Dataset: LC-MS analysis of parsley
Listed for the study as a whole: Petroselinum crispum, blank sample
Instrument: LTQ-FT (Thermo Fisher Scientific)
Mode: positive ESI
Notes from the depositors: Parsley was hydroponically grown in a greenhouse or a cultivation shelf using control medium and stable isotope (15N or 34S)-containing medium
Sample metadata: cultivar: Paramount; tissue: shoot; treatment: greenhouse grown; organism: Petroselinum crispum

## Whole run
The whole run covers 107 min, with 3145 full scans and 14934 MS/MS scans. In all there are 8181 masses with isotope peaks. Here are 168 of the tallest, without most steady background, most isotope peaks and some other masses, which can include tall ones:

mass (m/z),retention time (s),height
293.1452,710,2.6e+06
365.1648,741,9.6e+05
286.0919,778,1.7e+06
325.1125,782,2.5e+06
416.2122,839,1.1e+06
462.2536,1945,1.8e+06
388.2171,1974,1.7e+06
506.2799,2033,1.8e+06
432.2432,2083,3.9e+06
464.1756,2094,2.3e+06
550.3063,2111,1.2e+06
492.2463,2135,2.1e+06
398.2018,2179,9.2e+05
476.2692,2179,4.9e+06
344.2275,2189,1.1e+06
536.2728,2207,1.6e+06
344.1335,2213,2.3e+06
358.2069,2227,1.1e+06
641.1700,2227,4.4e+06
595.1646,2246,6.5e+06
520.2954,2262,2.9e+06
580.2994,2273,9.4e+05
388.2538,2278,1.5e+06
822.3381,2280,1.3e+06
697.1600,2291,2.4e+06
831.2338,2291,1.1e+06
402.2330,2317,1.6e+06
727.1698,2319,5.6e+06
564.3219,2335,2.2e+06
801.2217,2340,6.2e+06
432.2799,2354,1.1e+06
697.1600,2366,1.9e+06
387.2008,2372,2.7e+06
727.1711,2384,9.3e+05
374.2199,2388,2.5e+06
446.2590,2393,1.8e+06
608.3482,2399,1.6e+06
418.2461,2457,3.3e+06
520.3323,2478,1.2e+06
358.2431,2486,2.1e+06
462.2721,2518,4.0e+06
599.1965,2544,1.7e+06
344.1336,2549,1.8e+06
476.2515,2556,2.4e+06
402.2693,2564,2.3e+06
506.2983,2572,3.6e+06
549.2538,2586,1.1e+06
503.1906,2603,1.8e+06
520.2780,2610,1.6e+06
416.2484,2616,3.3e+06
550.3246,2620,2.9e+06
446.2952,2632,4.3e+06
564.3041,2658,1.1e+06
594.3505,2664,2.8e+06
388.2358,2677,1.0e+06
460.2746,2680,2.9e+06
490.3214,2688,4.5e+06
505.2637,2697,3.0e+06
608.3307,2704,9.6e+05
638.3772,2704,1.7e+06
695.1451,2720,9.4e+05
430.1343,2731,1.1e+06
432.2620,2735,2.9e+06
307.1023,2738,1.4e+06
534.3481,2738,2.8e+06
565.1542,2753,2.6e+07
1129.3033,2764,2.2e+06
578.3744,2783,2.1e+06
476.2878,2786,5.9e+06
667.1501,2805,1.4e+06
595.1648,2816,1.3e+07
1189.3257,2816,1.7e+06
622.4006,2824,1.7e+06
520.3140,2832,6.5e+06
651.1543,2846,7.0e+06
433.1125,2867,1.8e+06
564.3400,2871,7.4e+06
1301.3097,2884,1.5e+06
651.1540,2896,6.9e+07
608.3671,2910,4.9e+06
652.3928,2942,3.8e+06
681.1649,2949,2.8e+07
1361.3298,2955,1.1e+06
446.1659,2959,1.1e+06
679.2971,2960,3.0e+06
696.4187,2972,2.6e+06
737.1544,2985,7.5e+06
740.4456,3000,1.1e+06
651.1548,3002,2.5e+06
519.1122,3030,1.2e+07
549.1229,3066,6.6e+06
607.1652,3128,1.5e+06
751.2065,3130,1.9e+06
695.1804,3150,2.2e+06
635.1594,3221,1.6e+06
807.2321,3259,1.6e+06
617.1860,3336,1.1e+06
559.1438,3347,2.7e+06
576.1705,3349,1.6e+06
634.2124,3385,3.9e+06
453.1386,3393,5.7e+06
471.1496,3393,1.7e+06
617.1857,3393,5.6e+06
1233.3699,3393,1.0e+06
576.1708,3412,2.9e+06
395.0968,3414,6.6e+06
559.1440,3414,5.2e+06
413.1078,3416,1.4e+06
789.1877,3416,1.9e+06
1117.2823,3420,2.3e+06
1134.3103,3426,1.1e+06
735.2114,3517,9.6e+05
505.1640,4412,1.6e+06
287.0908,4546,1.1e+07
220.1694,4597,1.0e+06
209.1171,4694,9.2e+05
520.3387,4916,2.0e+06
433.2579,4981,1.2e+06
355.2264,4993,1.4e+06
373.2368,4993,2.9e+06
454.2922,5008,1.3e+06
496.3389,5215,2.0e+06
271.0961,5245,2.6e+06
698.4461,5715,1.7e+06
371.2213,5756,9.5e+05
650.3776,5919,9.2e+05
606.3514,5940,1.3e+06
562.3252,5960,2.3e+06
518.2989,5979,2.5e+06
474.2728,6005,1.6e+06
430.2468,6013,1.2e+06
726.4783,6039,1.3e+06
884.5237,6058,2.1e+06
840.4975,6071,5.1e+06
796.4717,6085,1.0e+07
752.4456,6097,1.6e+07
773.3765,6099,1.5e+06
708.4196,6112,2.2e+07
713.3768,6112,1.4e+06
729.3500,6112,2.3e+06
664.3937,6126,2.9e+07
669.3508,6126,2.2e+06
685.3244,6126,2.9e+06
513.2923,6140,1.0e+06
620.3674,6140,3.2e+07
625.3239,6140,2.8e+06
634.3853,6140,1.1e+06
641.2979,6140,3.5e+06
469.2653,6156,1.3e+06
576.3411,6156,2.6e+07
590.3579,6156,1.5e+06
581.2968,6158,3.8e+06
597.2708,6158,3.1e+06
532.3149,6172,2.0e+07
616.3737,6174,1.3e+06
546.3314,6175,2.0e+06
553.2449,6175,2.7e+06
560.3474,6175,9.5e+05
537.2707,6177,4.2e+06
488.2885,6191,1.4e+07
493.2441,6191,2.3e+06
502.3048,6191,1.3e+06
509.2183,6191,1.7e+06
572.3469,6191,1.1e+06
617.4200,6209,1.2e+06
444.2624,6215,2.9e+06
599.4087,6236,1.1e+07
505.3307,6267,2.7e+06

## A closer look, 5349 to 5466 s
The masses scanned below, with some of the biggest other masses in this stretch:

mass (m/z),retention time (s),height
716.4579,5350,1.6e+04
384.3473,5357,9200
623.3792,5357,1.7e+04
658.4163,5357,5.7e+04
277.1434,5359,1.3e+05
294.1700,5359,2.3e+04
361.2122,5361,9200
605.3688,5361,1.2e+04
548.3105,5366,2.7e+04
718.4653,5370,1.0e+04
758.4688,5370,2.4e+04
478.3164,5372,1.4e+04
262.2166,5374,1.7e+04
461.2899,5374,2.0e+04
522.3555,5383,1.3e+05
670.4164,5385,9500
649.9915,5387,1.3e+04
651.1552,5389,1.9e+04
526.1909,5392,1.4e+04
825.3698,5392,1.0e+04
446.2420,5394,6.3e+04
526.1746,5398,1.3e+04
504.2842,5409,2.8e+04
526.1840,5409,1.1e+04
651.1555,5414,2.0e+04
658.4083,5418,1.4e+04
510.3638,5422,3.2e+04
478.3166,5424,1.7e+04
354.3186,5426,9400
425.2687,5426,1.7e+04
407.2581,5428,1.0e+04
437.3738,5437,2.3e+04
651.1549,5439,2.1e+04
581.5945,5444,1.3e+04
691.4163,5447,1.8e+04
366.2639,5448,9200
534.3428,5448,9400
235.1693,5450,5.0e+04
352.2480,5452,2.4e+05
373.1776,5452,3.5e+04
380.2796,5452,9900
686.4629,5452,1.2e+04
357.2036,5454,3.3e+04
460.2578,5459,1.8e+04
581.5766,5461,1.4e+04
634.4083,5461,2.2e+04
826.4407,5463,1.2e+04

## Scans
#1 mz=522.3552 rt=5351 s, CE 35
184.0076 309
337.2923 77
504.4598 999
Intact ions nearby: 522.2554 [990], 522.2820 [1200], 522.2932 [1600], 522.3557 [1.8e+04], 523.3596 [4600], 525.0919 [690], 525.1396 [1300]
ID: Ion formula probably C26H53NO7P+. Some main peaks are unassigned, so the spectrum may be mixed.

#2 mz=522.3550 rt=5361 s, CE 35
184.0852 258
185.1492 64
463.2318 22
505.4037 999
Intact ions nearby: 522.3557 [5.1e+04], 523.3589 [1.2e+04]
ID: Ion formula probably C26H53NO7P+. This scan alone may not settle the call. Some main peaks are unassigned, so the spectrum may be mixed.

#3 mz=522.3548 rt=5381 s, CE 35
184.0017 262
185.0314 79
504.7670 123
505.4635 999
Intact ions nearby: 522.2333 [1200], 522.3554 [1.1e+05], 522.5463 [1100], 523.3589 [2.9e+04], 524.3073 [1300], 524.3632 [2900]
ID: Composition C26H53NO7P+; not identified further. This scan alone may not settle the call. Some main peaks are unassigned, so the spectrum may be mixed.

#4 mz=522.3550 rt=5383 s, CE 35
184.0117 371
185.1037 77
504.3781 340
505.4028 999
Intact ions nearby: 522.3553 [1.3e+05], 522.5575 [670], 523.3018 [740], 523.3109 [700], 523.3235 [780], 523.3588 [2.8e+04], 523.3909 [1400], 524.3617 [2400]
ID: Composition C26H53NO7P+; not identified further. This scan alone may not settle the call. Some main peaks are unassigned, so the spectrum may be mixed.

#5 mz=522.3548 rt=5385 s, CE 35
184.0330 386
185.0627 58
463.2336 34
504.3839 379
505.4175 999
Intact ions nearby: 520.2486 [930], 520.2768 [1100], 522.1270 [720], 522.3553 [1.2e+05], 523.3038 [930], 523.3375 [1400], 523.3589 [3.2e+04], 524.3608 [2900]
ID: Composition C26H53NO7P+; not identified further. This scan alone may not settle the call. Some main peaks are unassigned, so the spectrum may be mixed.

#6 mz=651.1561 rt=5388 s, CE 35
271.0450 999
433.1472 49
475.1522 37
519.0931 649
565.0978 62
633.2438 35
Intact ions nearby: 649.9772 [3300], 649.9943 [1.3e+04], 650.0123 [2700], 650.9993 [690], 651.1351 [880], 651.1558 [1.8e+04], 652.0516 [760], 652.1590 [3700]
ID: Composition C29H31O17+; not identified further. This scan alone may not settle the call. Confidence 0.98.

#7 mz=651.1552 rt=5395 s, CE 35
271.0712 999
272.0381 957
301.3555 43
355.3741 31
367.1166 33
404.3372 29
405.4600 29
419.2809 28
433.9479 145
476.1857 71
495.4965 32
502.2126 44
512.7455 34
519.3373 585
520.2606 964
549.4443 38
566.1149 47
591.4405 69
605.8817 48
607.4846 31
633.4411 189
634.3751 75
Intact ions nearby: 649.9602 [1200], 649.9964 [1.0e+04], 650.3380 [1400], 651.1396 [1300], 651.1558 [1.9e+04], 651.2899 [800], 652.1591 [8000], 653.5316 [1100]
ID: Composition C29H31O17+; not identified further. This scan alone may not settle the call. Some main peaks are unassigned, so the spectrum may be mixed.

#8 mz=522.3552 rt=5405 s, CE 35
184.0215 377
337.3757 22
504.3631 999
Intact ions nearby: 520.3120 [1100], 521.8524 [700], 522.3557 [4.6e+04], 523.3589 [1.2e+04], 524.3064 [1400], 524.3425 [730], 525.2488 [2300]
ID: Composition C26H53NO7P+; not identified further. This scan alone may not settle the call. Some main peaks are unassigned, so the spectrum may be mixed.

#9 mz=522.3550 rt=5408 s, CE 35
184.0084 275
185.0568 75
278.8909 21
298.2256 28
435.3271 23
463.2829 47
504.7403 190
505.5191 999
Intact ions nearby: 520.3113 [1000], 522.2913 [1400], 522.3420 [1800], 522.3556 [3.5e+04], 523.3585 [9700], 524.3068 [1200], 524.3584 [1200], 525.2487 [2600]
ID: Composition C26H53NO7P+; not identified further. This scan alone may not settle the call. Some main peaks are unassigned, so the spectrum may be mixed.

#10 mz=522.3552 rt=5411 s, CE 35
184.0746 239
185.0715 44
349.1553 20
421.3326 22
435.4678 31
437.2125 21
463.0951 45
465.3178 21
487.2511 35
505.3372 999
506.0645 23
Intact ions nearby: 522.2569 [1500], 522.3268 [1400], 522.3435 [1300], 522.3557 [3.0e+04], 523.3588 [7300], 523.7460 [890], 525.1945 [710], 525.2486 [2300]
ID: Composition C26H53NO7P+; not identified further. This scan alone may not settle the call. Some main peaks are unassigned, so the spectrum may be mixed.

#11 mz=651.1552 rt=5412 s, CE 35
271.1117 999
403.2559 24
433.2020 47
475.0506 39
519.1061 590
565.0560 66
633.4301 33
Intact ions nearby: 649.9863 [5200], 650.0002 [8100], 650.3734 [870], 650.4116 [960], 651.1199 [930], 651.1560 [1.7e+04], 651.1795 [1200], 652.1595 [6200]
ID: Composition C29H31O17+; not identified further. This scan alone may not settle the call. Confidence 0.98.

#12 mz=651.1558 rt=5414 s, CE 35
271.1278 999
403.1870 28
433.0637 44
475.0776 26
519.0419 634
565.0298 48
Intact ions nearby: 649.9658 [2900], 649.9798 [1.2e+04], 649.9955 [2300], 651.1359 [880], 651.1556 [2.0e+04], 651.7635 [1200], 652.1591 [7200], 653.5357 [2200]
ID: Composition C29H31O17+; not identified further. This scan alone may not settle the call. Some main peaks are unassigned, so the spectrum may be mixed.

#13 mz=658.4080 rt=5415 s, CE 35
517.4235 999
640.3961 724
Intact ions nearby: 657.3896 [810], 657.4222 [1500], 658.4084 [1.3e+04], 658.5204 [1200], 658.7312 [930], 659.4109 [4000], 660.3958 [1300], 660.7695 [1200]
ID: Losses from the precursor: H2O to 640.3961. Formula candidates: C39H57NNaO6+ 0.46.

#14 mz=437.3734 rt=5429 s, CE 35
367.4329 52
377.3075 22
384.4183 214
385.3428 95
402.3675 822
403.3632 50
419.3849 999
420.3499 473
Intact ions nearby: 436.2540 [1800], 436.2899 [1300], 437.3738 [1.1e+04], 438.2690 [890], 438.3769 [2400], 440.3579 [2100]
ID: Composition C26H49N2O3+; not identified further. This scan alone may not settle the call. Some main peaks are unassigned, so the spectrum may be mixed.

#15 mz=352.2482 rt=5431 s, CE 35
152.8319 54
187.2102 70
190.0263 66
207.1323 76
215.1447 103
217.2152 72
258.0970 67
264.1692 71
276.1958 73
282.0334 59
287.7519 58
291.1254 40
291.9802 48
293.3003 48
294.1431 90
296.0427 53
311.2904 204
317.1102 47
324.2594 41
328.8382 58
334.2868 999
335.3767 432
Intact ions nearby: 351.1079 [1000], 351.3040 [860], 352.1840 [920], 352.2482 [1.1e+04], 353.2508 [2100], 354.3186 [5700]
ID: Ion formula probably C20H34NO4+. Some main peaks are unassigned, so the spectrum may be mixed.

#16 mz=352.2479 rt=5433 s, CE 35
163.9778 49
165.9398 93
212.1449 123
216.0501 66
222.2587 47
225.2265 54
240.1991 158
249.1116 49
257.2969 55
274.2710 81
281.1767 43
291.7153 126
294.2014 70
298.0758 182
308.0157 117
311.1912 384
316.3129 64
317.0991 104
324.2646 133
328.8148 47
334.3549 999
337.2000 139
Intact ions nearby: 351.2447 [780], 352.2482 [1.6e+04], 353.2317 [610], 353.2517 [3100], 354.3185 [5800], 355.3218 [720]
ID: Ion formula probably C20H34NO4+. Some main peaks are unassigned, so the spectrum may be mixed.

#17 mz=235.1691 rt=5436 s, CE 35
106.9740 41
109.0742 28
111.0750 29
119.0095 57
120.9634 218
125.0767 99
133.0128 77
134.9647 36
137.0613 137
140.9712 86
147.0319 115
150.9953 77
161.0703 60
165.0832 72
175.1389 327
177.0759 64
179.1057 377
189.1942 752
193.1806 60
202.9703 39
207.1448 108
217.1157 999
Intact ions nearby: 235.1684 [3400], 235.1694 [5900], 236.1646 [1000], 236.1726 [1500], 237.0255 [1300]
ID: Losses from the precursor: C4H8 to 179.1057. Ion formula probably C15H23O2+. Some main peaks are unassigned, so the spectrum may be mixed.

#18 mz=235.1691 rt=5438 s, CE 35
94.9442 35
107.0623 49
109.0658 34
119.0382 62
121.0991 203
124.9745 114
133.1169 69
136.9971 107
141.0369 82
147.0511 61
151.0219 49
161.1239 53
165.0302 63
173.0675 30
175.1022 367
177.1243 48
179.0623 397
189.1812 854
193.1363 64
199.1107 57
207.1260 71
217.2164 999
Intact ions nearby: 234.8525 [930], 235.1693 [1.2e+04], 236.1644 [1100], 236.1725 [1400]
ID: Composition C15H23O2+; not identified further. This scan alone may not settle the call. Some main peaks are unassigned, so the spectrum may be mixed.

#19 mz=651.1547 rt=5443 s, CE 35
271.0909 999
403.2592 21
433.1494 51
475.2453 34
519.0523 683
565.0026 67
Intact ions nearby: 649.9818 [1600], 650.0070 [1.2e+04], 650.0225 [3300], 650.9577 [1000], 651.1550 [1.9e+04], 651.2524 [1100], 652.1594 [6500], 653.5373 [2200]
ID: Composition C29H31O17+; not identified further. This scan alone may not settle the call. Some main peaks are unassigned, so the spectrum may be mixed.

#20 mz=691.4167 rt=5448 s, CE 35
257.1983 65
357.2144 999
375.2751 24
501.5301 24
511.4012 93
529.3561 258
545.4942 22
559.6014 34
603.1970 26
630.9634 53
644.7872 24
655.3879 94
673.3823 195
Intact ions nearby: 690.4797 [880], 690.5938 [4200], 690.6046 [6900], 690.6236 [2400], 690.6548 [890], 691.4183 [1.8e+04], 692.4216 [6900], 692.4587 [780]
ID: Formula candidates: C37H59N2O10+ 0.11.

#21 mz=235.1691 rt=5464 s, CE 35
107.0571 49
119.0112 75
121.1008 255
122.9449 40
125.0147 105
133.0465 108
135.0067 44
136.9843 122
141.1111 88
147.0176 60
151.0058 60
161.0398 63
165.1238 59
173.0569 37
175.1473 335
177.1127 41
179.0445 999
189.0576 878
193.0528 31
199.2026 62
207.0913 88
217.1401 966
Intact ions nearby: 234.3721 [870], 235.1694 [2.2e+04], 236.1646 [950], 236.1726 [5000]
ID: Losses from the precursor: C2H4O2 to 175.1473. Ion formula probably C15H23O2+. Some main peaks are unassigned, so the spectrum may be mixed.

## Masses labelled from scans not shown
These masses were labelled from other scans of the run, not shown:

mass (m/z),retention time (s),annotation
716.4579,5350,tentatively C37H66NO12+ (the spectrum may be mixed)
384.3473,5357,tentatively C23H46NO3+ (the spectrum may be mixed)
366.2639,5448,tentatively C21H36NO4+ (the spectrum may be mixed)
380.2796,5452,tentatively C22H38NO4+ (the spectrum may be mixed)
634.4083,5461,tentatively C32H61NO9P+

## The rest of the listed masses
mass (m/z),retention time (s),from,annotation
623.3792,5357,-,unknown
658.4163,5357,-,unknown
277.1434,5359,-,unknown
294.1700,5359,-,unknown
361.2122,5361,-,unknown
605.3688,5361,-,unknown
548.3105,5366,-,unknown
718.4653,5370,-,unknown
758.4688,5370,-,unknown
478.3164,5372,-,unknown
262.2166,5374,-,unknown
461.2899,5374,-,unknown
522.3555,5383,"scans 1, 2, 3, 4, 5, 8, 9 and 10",tentatively C26H53NO7P+ (the spectrum may be mixed)
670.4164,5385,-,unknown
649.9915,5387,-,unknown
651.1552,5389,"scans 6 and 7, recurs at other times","probably C29H31O17+ (perhaps background, or a peak's tail)"
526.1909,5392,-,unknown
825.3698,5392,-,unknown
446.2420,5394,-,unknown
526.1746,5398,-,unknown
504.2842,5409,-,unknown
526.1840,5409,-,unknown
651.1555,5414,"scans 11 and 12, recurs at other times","probably C29H31O17+ (perhaps background, or a peak's tail)"
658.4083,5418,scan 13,unknown
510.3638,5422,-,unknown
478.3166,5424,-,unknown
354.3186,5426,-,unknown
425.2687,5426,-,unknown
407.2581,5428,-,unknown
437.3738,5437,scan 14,probably C26H49N2O3+ (the spectrum may be mixed)
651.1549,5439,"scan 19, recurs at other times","probably C29H31O17+ (the spectrum may be mixed) (perhaps background, or a peak's tail)"
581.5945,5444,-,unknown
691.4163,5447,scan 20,unknown
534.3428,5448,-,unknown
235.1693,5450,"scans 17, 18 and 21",tentatively C15H23O2+ (the spectrum may be mixed)
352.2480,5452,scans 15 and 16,"tentatively C20H34NO4+ (the spectrum may be mixed), which with 357.2036, 373.1776 and 686.4629 fits [M+NH4]+ of C20H30O4"
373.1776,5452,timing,probably [M+K]+ of the molecule that gives 352.2480 (tentatively C20H30O4)
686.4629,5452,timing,probably [2M+NH4]+ of the molecule that gives 352.2480 (tentatively C20H30O4)
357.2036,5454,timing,probably [M+Na]+ of the molecule that gives 352.2480 (tentatively C20H30O4)
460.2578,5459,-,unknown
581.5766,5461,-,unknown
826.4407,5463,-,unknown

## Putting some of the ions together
- At 5452 s, 4 masses probably come from one molecule, C20H30O4: 352.2480 [M+NH4]+, 357.2036 [M+Na]+, 373.1776 [M+K]+ and 686.4629 [2M+NH4]+.